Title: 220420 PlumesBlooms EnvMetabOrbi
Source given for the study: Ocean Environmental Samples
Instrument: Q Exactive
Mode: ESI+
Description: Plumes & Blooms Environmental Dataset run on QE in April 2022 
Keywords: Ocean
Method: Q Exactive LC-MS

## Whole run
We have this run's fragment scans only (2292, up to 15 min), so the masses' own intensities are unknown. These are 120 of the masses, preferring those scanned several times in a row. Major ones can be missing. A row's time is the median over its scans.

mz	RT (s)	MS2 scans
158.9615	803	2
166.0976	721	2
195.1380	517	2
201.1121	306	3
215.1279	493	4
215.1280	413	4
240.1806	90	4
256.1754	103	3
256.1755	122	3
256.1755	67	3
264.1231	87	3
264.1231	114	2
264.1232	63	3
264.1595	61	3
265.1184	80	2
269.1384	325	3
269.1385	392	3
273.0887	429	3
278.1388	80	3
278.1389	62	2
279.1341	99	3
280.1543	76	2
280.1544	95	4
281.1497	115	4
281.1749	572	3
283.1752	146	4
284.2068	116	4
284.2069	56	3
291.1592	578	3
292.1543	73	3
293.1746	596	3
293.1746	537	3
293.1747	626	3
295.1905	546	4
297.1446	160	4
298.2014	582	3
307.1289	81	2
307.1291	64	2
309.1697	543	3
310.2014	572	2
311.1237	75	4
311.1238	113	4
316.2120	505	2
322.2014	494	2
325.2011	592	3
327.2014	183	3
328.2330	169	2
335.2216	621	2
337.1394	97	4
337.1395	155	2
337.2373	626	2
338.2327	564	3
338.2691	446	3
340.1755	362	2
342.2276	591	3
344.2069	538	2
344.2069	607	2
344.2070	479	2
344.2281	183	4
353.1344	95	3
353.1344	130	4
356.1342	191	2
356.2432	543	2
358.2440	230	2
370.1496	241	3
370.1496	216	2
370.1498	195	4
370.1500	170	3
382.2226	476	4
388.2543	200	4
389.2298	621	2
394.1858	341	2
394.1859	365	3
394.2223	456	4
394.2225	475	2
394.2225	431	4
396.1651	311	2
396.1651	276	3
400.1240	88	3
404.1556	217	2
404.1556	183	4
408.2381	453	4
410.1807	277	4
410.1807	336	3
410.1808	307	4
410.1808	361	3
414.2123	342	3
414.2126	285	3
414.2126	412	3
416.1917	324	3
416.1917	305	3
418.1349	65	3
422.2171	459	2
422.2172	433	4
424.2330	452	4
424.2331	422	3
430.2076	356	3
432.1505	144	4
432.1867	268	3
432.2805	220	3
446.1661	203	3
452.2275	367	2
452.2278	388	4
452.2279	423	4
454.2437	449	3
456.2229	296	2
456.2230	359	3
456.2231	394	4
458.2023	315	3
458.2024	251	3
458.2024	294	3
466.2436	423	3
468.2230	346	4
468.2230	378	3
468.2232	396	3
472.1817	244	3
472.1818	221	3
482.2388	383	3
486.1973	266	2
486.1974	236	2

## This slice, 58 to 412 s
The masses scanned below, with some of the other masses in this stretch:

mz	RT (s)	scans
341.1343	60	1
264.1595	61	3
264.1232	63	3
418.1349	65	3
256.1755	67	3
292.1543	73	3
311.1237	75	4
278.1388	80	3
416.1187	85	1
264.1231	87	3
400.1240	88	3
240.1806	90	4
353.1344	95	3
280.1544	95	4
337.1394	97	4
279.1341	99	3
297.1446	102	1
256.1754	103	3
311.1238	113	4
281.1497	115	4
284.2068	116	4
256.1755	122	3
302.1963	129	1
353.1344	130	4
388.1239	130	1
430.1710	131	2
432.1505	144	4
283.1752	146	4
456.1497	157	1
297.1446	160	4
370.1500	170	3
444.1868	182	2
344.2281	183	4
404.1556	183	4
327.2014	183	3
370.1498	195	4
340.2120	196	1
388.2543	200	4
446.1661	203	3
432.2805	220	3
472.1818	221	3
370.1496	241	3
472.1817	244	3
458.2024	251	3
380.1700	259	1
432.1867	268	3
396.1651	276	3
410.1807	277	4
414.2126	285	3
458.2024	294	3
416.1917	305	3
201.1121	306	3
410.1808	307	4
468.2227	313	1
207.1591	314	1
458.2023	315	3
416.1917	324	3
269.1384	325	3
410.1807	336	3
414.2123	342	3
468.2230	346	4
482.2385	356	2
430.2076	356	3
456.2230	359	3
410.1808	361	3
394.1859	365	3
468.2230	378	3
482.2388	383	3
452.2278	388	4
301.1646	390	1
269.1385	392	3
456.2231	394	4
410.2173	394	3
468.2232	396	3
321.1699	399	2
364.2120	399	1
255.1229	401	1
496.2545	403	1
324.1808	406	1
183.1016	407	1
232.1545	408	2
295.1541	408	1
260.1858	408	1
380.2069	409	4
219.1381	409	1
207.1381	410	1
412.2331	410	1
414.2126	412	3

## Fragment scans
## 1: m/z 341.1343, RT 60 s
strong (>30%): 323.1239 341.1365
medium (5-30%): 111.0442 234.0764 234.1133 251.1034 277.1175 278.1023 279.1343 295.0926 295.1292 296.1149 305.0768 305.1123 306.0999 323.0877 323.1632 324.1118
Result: Ion C15H21N2O7+, likely [M+H]+ of C15H20N2O7; structure open. (p = 0.87). Class: Carboxylic acids and derivatives.
Peak assignments:
  341.1365 C15H21N2O7+ (precursor)
  323.1239 C15H19N2O6+ (loss of H2O)
  295.1292 C14H19N2O5+ (loss of CH2O2)
  295.0926 C13H15N2O6+ (loss of C2H6O)
  279.1343 C14H19N2O4+ (loss of CH2O3)
  278.1023 C14H16NO5+ (loss of CH5NO2)
  277.1175 C14H17N2O4+ (loss of CH2O2 + H2O)
  251.1034 C12H15N2O4+ (loss of C3H6O3)
  234.1133 C13H16NO3+
  234.0764 C12H12NO4+
  111.0442 C6H7O2+

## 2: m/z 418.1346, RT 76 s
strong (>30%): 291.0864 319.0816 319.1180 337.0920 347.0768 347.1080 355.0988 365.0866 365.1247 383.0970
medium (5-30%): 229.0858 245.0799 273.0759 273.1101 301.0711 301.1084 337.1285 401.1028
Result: Tentative composition C17H24NO11+. (p = 0.85).
Peak assignments:
  383.0970 C17H19O10+ (loss of H2O + NH3)
  365.0866 C17H17O9+ (loss of 2 H2O + NH3)
  347.0768 C17H15O8+
  337.0920 C16H17O8+
  319.0816 C16H15O7+
  301.0711 C16H13O6+
  291.0864 C15H15O6+
  273.0759 C15H13O5+
  229.0858 C14H13O3+

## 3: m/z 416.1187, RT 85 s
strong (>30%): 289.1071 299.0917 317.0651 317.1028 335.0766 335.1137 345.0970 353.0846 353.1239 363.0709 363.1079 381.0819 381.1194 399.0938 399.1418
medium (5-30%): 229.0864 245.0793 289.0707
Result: Ion C17H22NO11+, likely [M+NH4]+ of C17H18O11; structure open. (p = 0.93).
Peak assignments:
  381.0819 C17H17O10+ (loss of H2O + NH3)
  363.0709 C17H15O9+ (loss of 2 H2O + NH3)
  335.0766 C16H15O8+
  317.0651 C16H13O7+
  289.1071 C16H17O5+
  289.0707 C15H13O6+
  229.0864 C14H13O3+

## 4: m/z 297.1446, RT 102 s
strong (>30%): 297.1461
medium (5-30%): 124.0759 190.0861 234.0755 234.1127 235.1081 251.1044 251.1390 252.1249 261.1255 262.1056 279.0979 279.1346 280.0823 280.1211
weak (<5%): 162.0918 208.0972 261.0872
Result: The ion is C14H21N2O5+. (p = 0.99).
Peak assignments:
  297.1461 C14H21N2O5+ (precursor)
  279.1346 C14H19N2O4+ (loss of H2O)
  251.1390 C13H19N2O3+ (loss of CH2O2)
  235.1081 C12H15N2O3+ (loss of C2H6O2)
  234.1127 C13H16NO3+ (loss of CH5NO2)
  234.0755 C12H12NO4+
  208.0972 C11H14NO3+ (loss of C3H7NO2)
  190.0861 C11H12NO2+
  162.0918 C10H12NO+
  124.0759 C7H10NO+

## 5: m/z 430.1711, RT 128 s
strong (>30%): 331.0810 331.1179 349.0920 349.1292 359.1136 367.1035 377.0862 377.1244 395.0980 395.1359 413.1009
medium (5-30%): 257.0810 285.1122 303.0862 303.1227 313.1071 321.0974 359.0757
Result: Ion C19H28NO10+, likely [M+NH4]+ of C19H24O10; structure open. (p = 0.95).
Peak assignments:
  377.1244 C19H21O8+ (loss of 2 H2O + NH3)
  367.1035 C17H19O9+
  359.1136 C19H19O7+
  349.1292 C18H21O7+
  349.0920 C17H17O8+
  331.1179 C18H19O6+
  331.0810 C17H15O7+
  321.0974 C16H17O7+
  313.1071 C18H17O5+
  303.1227 C17H19O5+
  303.0862 C16H15O6+
  285.1122 C17H17O4+

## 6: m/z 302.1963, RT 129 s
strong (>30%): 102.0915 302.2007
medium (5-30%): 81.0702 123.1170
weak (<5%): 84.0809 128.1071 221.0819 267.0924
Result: Ranked ion formulas (unconfirmed): C15H28NO5+ 0.71. Top candidate: [M+H]+ of C15H27NO5. If C15H28NO5+: fragment formulas: 123.1170 C9H15+, 102.0915 C5H12NO+, 81.0702 C6H9+.

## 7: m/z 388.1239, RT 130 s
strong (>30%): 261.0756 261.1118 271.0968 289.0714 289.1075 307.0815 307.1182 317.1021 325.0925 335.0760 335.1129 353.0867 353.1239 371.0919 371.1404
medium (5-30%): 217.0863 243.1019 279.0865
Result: Ion C16H22NO10+, likely [M+NH4]+ of C16H18O10; structure open. (p = 0.94).
Peak assignments:
  353.0867 C16H17O9+ (loss of H2O + NH3)
  335.0760 C16H15O8+ (loss of 2 H2O + NH3)
  325.0925 C15H17O8+ (loss of CH5NO2)
  307.0815 C15H15O7+
  289.0714 C15H13O6+
  279.0865 C14H15O6+
  261.1118 C15H17O4+
  261.0756 C14H13O5+
  243.1019 C15H15O3+
  217.0863 C13H13O3+

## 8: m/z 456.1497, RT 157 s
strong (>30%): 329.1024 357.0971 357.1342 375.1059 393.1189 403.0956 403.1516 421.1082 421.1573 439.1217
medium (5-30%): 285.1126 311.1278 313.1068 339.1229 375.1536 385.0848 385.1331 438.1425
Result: Tentative composition C20H26NO11+.

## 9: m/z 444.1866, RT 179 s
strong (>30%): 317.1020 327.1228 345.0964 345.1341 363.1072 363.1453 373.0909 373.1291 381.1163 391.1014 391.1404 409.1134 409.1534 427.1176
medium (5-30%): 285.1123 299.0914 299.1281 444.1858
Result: Ion C20H30NO10+, likely [M+NH4]+ of C20H26O10; structure open. (p = 0.95).
Peak assignments:
  444.1858 C20H30NO10+ (precursor)
  373.1291 C20H21O7+
  363.1072 C18H19O8+
  345.1341 C19H21O6+
  345.0964 C18H17O7+
  327.1228 C19H19O5+
  317.1020 C17H17O6+
  299.1281 C18H19O4+
  299.0914 C17H15O5+
  285.1123 C17H17O4+

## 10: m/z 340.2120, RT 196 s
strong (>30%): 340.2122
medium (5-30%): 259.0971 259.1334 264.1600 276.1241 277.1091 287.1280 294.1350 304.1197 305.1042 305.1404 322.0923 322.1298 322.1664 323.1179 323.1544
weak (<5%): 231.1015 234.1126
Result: Tentative composition C18H30NO5+. This spectrum alone may not be enough to confirm it.

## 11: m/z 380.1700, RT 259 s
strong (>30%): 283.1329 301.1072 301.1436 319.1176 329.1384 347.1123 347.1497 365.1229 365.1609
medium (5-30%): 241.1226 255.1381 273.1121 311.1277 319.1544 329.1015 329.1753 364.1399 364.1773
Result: Tentative composition C19H26NO7+. Another ion of the same compound would help confirm this.

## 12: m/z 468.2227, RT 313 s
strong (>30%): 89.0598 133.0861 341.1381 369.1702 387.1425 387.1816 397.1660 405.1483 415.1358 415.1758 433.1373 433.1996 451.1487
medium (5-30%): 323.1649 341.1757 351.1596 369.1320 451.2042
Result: Ion C23H34NO9+, likely [M+NH4]+ of C23H30O9; structure open. (p = 0.89).
Peak assignments:
  415.1758 C23H27O7+ (loss of 2 H2O + NH3)
  397.1660 C23H25O6+
  387.1816 C22H27O6+
  369.1702 C22H25O5+
  351.1596 C22H23O4+
  341.1757 C21H25O4+
  341.1381 C20H21O5+
  323.1649 C21H23O3+
  133.0861 C6H13O3+
  89.0598 C4H9O2+

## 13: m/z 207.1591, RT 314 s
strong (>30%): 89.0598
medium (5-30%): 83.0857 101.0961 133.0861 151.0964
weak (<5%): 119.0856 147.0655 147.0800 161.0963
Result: [M+H]+ of C10H22O4; best candidate, uncertain: Triethylene glycol monobutyl ether, CCCCOCCOCCOCCO. (p = 0.63). Class: Organooxygen compounds.
Peak assignments:
  151.0964 C6H15O4+ (loss of C4H8)
  133.0861 C6H13O3+ (loss of C4H10O)
  101.0961 C6H13O+
  89.0598 C4H9O2+
  83.0857 C6H11+
Ranked candidates for C10H22O4 [M+H]+:
  0.63 Triethylene glycol monobutyl ether, CCCCOCCOCCOCCO
  0.37 other

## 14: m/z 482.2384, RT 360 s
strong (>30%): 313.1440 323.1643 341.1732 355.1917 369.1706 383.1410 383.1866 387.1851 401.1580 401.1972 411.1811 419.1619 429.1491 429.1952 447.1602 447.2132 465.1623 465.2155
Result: Ion C24H36NO9+, likely [M+NH4]+ of C24H32O9; structure open.

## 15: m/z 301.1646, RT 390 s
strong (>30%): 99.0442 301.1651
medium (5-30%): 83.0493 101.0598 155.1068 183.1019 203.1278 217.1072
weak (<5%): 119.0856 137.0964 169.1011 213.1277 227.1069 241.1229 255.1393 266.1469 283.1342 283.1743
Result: Tentative composition C15H25O6+. (p = 0.72).
Peak assignments:
  301.1651 C15H25O6+ (precursor)
  217.1072 C10H17O5+ (loss of C5H8O)
  203.1278 C10H19O4+ (loss of C5H6O2)
  183.1019 C10H15O3+
  155.1068 C9H15O2+
  137.0964 C9H13O+
  119.0856 C9H11+
  101.0598 C5H9O2+
  99.0442 C5H7O2+
  83.0493 C5H7O+

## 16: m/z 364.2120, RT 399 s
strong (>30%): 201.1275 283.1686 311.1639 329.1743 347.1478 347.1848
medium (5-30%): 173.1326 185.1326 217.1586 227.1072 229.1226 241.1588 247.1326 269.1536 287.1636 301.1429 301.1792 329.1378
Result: Ion C20H30NO5+, likely [M+NH4]+ of C20H26O5; structure open. (p = 0.99).
Peak assignments:
  347.1848 C20H27O5+ (loss of NH3)
  329.1743 C20H25O4+ (loss of H2O + NH3)
  311.1639 C20H23O3+ (loss of 2 H2O + NH3)
  301.1792 C19H25O3+ (loss of CH5NO2)
  301.1429 C18H21O4+
  287.1636 C18H23O3+ (loss of C2H7NO2)
  283.1686 C19H23O2+
  269.1536 C18H21O2+
  247.1326 C15H19O3+
  241.1588 C17H21O+
  229.1226 C15H17O2+
  217.1586 C15H21O+
  201.1275 C14H17O+
  185.1326 C14H17+
  173.1326 C13H17+

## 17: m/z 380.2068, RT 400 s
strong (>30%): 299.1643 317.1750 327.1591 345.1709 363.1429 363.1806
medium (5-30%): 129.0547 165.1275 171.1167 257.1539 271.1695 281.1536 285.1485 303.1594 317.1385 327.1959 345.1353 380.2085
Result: Ion C20H30NO6+, likely [M+NH4]+ of C20H26O6; structure open. (p = 0.97).
Peak assignments:
  380.2085 C20H30NO6+ (precursor)
  363.1806 C20H27O6+ (loss of NH3)
  345.1709 C20H25O5+ (loss of H2O + NH3)
  327.1591 C20H23O4+ (loss of 2 H2O + NH3)
  317.1750 C19H25O4+ (loss of CH5NO2)
  317.1385 C18H21O5+
  303.1594 C18H23O4+ (loss of C2H7NO2)
  299.1643 C19H23O3+
  285.1485 C18H21O3+
  281.1536 C19H21O2+
  271.1695 C18H23O2+
  257.1539 C17H21O2+
  171.1167 C13H15+
  165.1275 C11H17O+
  129.0547 C6H9O3+

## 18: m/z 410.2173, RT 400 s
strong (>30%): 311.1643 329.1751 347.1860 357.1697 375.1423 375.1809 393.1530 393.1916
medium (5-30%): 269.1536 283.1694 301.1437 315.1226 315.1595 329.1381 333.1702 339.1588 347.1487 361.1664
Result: Ion C21H32NO7+, likely [M+NH4]+ of C21H28O7; structure open. (p = 0.97).
Peak assignments:
  393.1916 C21H29O7+ (loss of NH3)
  375.1809 C21H27O6+ (loss of H2O + NH3)
  357.1697 C21H25O5+ (loss of 2 H2O + NH3)
  347.1860 C20H27O5+ (loss of CH5NO2)
  347.1487 C19H23O6+
  339.1588 C21H23O4+
  333.1702 C19H25O5+ (loss of C2H7NO2)
  329.1751 C20H25O4+
  329.1381 C19H21O5+
  315.1595 C19H23O4+
  315.1226 C18H19O5+
  311.1643 C20H23O3+
  301.1437 C18H21O4+
  283.1694 C19H23O2+
  269.1536 C18H21O2+

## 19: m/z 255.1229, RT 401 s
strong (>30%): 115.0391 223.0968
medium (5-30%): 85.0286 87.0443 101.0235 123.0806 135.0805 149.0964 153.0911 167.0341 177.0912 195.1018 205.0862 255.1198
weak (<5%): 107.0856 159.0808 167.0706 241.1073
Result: Ion C13H19O5+, likely [M+H]+ of C13H18O5; structure open. (p = 0.91).
Peak assignments:
  223.0968 C12H15O4+ (loss of CH4O)
  205.0862 C12H13O3+
  195.1018 C11H15O3+ (loss of C2H4O2)
  177.0912 C11H13O2+ (loss of C2H6O3)
  167.0706 C9H11O3+ (loss of C4H8O2)
  167.0341 C8H7O4+ (loss of C5H12O)
  159.0808 C11H11O+
  153.0911 C9H13O2+
  149.0964 C10H13O+
  135.0805 C9H11O+
  123.0806 C8H11O+
  115.0391 C5H7O3+
  101.0235 C4H5O3+
  87.0443 C4H7O2+
  85.0286 C4H5O2+

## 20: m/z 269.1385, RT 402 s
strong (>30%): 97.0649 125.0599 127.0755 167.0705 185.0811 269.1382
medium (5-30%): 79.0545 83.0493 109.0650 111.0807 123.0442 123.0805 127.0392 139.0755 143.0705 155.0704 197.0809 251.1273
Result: The ion is C14H21O5+. (p = 1.00).
Peak assignments:
  269.1382 C14H21O5+ (precursor)
  251.1273 C14H19O4+ (loss of H2O)
  197.0809 C10H13O4+ (loss of C4H8O)
  185.0811 C9H13O4+ (loss of C5H8O)
  167.0705 C9H11O3+
  155.0704 C8H11O3+
  143.0705 C7H11O3+
  139.0755 C8H11O2+
  127.0755 C7H11O2+
  127.0392 C6H7O3+
  125.0599 C7H9O2+
  123.0805 C8H11O+
  123.0442 C7H7O2+
  111.0807 C7H11O+
  109.0650 C7H9O+
  97.0649 C6H9O+
  83.0493 C5H7O+
  79.0545 C6H7+

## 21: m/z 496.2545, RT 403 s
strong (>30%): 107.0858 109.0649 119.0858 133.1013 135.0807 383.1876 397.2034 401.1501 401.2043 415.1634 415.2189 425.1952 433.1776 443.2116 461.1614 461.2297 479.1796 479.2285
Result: Tentative composition C25H38NO9+.

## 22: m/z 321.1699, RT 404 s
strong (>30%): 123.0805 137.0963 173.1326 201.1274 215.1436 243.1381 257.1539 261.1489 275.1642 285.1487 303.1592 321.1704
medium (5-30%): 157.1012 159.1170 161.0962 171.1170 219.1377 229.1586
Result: The ion is C18H25O5+. (p = 1.00).
Peak assignments:
  321.1704 C18H25O5+ (precursor)
  303.1592 C18H23O4+ (loss of H2O)
  285.1487 C18H21O3+ (loss of 2 H2O)
  275.1642 C17H23O3+ (loss of CH2O2)
  261.1489 C16H21O3+ (loss of C2H4O2)
  257.1539 C17H21O2+ (loss of CH2O2 + H2O)
  243.1381 C16H19O2+ (loss of C2H6O3)
  229.1586 C16H21O+ (loss of C2H4O4)
  219.1377 C14H19O2+
  215.1436 C15H19O+
  201.1274 C14H17O+
  173.1326 C13H17+
  171.1170 C13H15+
  161.0962 C11H13O+
  159.1170 C12H15+
  157.1012 C12H13+
  137.0963 C9H13O+
  123.0805 C8H11O+

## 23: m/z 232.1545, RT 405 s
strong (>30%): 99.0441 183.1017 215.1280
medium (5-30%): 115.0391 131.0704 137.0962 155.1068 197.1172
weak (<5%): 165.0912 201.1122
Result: The ion is C11H22NO4+. (p = 1.00). Class: Keto acids and derivatives.
Peak assignments:
  215.1280 C11H19O4+ (loss of NH3)
  197.1172 C11H17O3+ (loss of H2O + NH3)
  183.1017 C10H15O3+
  155.1068 C9H15O2+ (loss of C2H7NO2)
  137.0962 C9H13O+
  131.0704 C6H11O3+
  115.0391 C5H7O3+
  99.0441 C5H7O2+

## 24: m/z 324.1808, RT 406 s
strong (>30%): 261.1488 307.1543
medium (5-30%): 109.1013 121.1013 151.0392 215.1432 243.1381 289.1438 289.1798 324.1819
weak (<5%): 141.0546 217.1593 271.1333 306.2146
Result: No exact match. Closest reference: Ambrosic acid, C=C(C(=O)O)C1CC2(C)C(=O)CCC23OC1CC3C ([M+NH4]+ 282.1700), shifted by +42.0106 (+C2H2O). 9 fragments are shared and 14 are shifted. Ion C17H26NO5+, neutral C17H22O5. Treat the relationship as a lead only.
Peak assignments:
  324.1819 C17H26NO5+ (precursor)
  307.1543 C17H23O5+ (loss of NH3)
  289.1438 C17H21O4+ (loss of H2O + NH3)
  271.1333 C17H19O3+ (loss of 2 H2O + NH3)
  261.1488 C16H21O3+ (loss of CH5NO2)
  243.1381 C16H19O2+
  215.1432 C15H19O+
  141.0546 C7H9O3+

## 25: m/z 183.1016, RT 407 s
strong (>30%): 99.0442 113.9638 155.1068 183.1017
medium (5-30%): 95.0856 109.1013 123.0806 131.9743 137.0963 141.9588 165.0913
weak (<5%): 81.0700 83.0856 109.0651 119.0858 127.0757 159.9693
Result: The ion is C10H15O3+. (p = 0.99).
Peak assignments:
  183.1017 C10H15O3+ (precursor)
  165.0913 C10H13O2+ (loss of H2O)
  155.1068 C9H15O2+ (loss of CO)
  137.0963 C9H13O+ (loss of CH2O2)
  123.0806 C8H11O+ (loss of C2H4O2)
  109.1013 C8H13+ (loss of C2H2O3)
  99.0442 C5H7O2+ (loss of C5H8O)
  95.0856 C7H11+ (loss of C3H4O3)
  83.0856 C6H11+

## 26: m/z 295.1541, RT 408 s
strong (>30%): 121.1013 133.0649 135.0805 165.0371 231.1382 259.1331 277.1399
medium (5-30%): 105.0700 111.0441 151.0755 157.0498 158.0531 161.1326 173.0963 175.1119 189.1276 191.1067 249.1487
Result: Ion C16H23O5+, likely [M+H]+ of C16H22O5; structure open. (p = 0.92).
Peak assignments:
  259.1331 C16H19O3+ (loss of 2 H2O)
  249.1487 C15H21O3+ (loss of CH2O2)
  231.1382 C15H19O2+ (loss of CH2O2 + H2O)
  191.1067 C12H15O2+
  189.1276 C13H17O+
  175.1119 C12H15O+
  173.0963 C12H13O+
  161.1326 C12H17+
  157.0498 C7H9O4+
  151.0755 C9H11O2+
  135.0805 C9H11O+
  133.0649 C9H9O+
  121.1013 C9H13+
  111.0441 C6H7O2+
  105.0700 C8H9+

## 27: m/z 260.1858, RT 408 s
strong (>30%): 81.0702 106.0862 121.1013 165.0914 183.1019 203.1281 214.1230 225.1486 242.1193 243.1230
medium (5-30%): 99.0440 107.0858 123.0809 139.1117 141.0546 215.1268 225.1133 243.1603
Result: The ion is C13H26NO4+. (p = 0.95).
Peak assignments:
  225.1486 C13H21O3+ (loss of H2O + NH3)
  203.1281 C10H19O4+ (loss of C3H7N)
  183.1019 C10H15O3+
  165.0914 C10H13O2+
  141.0546 C7H9O3+
  139.1117 C9H15O+
  123.0809 C8H11O+
  121.1013 C9H13+
  107.0858 C8H11+
  99.0440 C5H7O2+
  81.0702 C6H9+

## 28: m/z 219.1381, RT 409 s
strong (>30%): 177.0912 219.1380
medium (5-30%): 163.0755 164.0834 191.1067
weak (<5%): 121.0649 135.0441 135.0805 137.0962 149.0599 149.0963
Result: The ion is C14H19O2+. (p = 0.99).
Peak assignments:
  219.1380 C14H19O2+ (precursor)
  191.1067 C12H15O2+ (loss of C2H4)
  177.0912 C11H13O2+ (loss of C3H6)
  164.0834 C10H12O2+•
  163.0755 C10H11O2+ (loss of C4H8)
  149.0963 C10H13O+ (loss of C4H6O)
  135.0441 C8H7O2+ (loss of C6H12)
  121.0649 C8H9O+ (loss of C6H10O)
Ranked candidates for C14H18O2 [M+H]+:
  0.09 2,2,7,7-tetramethyl-3,6-dihydrofuro[3,2-g][1]benzofuran, CC1(C)Cc2ccc3c(c2O1)OC(C)(C)C3
  0.05 3,8-dimethyl-2,3,4,7,8,9-hexahydropyrano[2,3-g]chromene, CC1COc2cc3c(cc2C1)OCC(C)C3
  0.04 2,2-dimethyl-7-(2-methylprop-2-enoxy)-3H-1-benzofuran, C=C(C)COc1cccc2c1OC(C)(C)C2
  0.82 other

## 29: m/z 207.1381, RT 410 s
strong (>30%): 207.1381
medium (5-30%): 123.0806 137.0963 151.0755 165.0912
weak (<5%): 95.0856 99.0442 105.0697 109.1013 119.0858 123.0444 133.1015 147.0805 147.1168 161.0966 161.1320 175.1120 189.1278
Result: The ion is C13H19O2+. (p = 0.98).
Peak assignments:
  207.1381 C13H19O2+ (precursor)
  189.1278 C13H17O+ (loss of H2O)
  175.1120 C12H15O+ (loss of CH4O)
  165.0912 C10H13O2+ (loss of C3H6)
  161.1320 C12H17+ (loss of CH2O2)
  161.0966 C11H13O+ (loss of C2H6O)
  151.0755 C9H11O2+ (loss of C4H8)
  147.1168 C11H15+ (loss of C2H4O2)
  147.0805 C10H11O+ (loss of C3H8O)
  137.0963 C9H13O+ (loss of C4H6O)
  133.1015 C10H13+ (loss of C3H6O2)
  123.0806 C8H11O+ (loss of C5H8O)
  123.0444 C7H7O2+ (loss of C6H12)
  119.0858 C9H11+ (loss of C4H8O2)
  109.1013 C8H13+ (loss of C5H6O2)
  105.0697 C8H9+
  99.0442 C5H7O2+
  95.0856 C7H11+

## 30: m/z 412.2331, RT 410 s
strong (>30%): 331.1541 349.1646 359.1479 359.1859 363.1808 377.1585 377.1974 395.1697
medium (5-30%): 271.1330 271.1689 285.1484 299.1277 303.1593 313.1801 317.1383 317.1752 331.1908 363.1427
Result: Ion C21H34NO7+, likely [M+NH4]+ of C21H30O7; structure open. (p = 0.95).
Peak assignments:
  363.1808 C20H27O6+
  359.1859 C21H27O5+ (loss of 2 H2O + NH3)
  349.1646 C19H25O6+
  331.1908 C20H27O4+
  331.1541 C19H23O5+
  317.1752 C19H25O4+
  317.1383 C18H21O5+
  313.1801 C20H25O3+
  303.1593 C18H23O4+
  299.1277 C18H19O4+
  285.1484 C18H21O3+
  271.1689 C18H23O2+

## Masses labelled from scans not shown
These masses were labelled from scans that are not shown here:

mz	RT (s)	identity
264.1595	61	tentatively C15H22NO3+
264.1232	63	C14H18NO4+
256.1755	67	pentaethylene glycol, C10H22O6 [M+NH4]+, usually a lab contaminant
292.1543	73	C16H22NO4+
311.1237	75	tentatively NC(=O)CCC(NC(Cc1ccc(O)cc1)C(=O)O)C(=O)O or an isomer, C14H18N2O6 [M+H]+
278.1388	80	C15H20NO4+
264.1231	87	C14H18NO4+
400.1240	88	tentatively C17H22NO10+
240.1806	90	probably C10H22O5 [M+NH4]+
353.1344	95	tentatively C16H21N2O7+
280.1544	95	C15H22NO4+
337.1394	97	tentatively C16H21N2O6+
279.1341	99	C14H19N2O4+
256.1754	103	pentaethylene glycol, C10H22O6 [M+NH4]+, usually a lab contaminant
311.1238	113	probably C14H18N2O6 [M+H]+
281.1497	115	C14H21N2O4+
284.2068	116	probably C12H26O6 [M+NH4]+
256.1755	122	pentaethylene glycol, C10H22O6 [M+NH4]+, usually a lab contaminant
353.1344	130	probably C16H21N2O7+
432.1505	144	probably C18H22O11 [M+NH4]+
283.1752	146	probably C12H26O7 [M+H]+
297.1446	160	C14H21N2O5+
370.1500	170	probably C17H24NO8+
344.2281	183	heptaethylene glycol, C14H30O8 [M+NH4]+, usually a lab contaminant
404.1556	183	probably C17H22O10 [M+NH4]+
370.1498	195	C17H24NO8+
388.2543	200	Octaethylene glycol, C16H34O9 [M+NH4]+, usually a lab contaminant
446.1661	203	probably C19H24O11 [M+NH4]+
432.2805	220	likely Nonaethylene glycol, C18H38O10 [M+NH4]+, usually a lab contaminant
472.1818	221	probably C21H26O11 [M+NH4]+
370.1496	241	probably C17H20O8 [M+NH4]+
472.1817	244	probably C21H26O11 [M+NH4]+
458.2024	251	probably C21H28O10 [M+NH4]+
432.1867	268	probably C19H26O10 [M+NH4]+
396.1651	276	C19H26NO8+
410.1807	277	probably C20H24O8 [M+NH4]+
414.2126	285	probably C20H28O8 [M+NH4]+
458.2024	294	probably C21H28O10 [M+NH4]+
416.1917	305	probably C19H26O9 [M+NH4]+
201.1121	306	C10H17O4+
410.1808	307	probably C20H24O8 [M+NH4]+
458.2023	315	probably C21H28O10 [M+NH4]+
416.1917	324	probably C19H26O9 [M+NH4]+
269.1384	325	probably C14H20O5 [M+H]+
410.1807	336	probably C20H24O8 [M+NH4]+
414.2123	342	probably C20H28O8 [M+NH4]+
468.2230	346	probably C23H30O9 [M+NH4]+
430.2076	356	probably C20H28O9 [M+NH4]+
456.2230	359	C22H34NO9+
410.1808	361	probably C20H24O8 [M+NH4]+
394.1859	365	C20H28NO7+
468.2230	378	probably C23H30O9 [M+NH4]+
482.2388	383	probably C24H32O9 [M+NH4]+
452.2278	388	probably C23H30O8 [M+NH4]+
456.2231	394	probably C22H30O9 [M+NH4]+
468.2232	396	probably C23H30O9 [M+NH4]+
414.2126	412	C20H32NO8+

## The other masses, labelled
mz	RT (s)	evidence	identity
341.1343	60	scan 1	probably C15H20N2O7 [M+H]+
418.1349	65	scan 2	tentatively C17H24NO11+
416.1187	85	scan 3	probably C17H18O11 [M+NH4]+
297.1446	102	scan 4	C14H21N2O5+
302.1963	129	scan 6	unknown
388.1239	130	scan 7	probably C16H18O10 [M+NH4]+
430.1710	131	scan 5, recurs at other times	probably C19H24O10 [M+NH4]+ (perhaps background, or a peak's tail)
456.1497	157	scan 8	tentatively C20H26NO11+
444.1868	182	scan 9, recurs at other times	probably C20H26O10 [M+NH4]+ (perhaps background, or a peak's tail)
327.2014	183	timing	probably [M+H]+ of the molecule that gives 344.2281 (heptaethylene glycol), usually a lab contaminant
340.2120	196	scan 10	tentatively C18H30NO5+
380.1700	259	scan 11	tentatively C19H26NO7+
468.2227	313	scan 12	probably C23H30O9 [M+NH4]+
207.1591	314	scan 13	tentatively Triethylene glycol monobutyl ether, C10H22O4 [M+H]+, usually a lab contaminant
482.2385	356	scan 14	probably C24H32O9 [M+NH4]+
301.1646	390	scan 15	tentatively C15H25O6+
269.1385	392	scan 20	C14H21O5+
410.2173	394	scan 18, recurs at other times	probably C21H28O7 [M+NH4]+ (perhaps background, or a peak's tail)
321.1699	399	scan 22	C18H25O5+
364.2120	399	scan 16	probably C20H26O5 [M+NH4]+
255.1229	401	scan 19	probably C13H18O5 [M+H]+
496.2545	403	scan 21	tentatively C25H38NO9+
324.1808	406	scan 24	probably C17H22O5 [M+NH4]+
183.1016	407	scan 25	C10H15O3+
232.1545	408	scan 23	C11H22NO4+
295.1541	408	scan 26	probably C16H22O5 [M+H]+
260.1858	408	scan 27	C13H26NO4+
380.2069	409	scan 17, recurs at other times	probably C20H26O6 [M+NH4]+ (perhaps background, or a peak's tail)
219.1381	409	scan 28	C14H19O2+
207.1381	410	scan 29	C13H19O2+
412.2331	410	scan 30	probably C21H30O7 [M+NH4]+

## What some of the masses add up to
- At 183 s, 2 masses probably come from one molecule, heptaethylene glycol (C14H30O8), usually a lab contaminant: 344.2281 [M+NH4]+ and 327.2014 [M+H]+.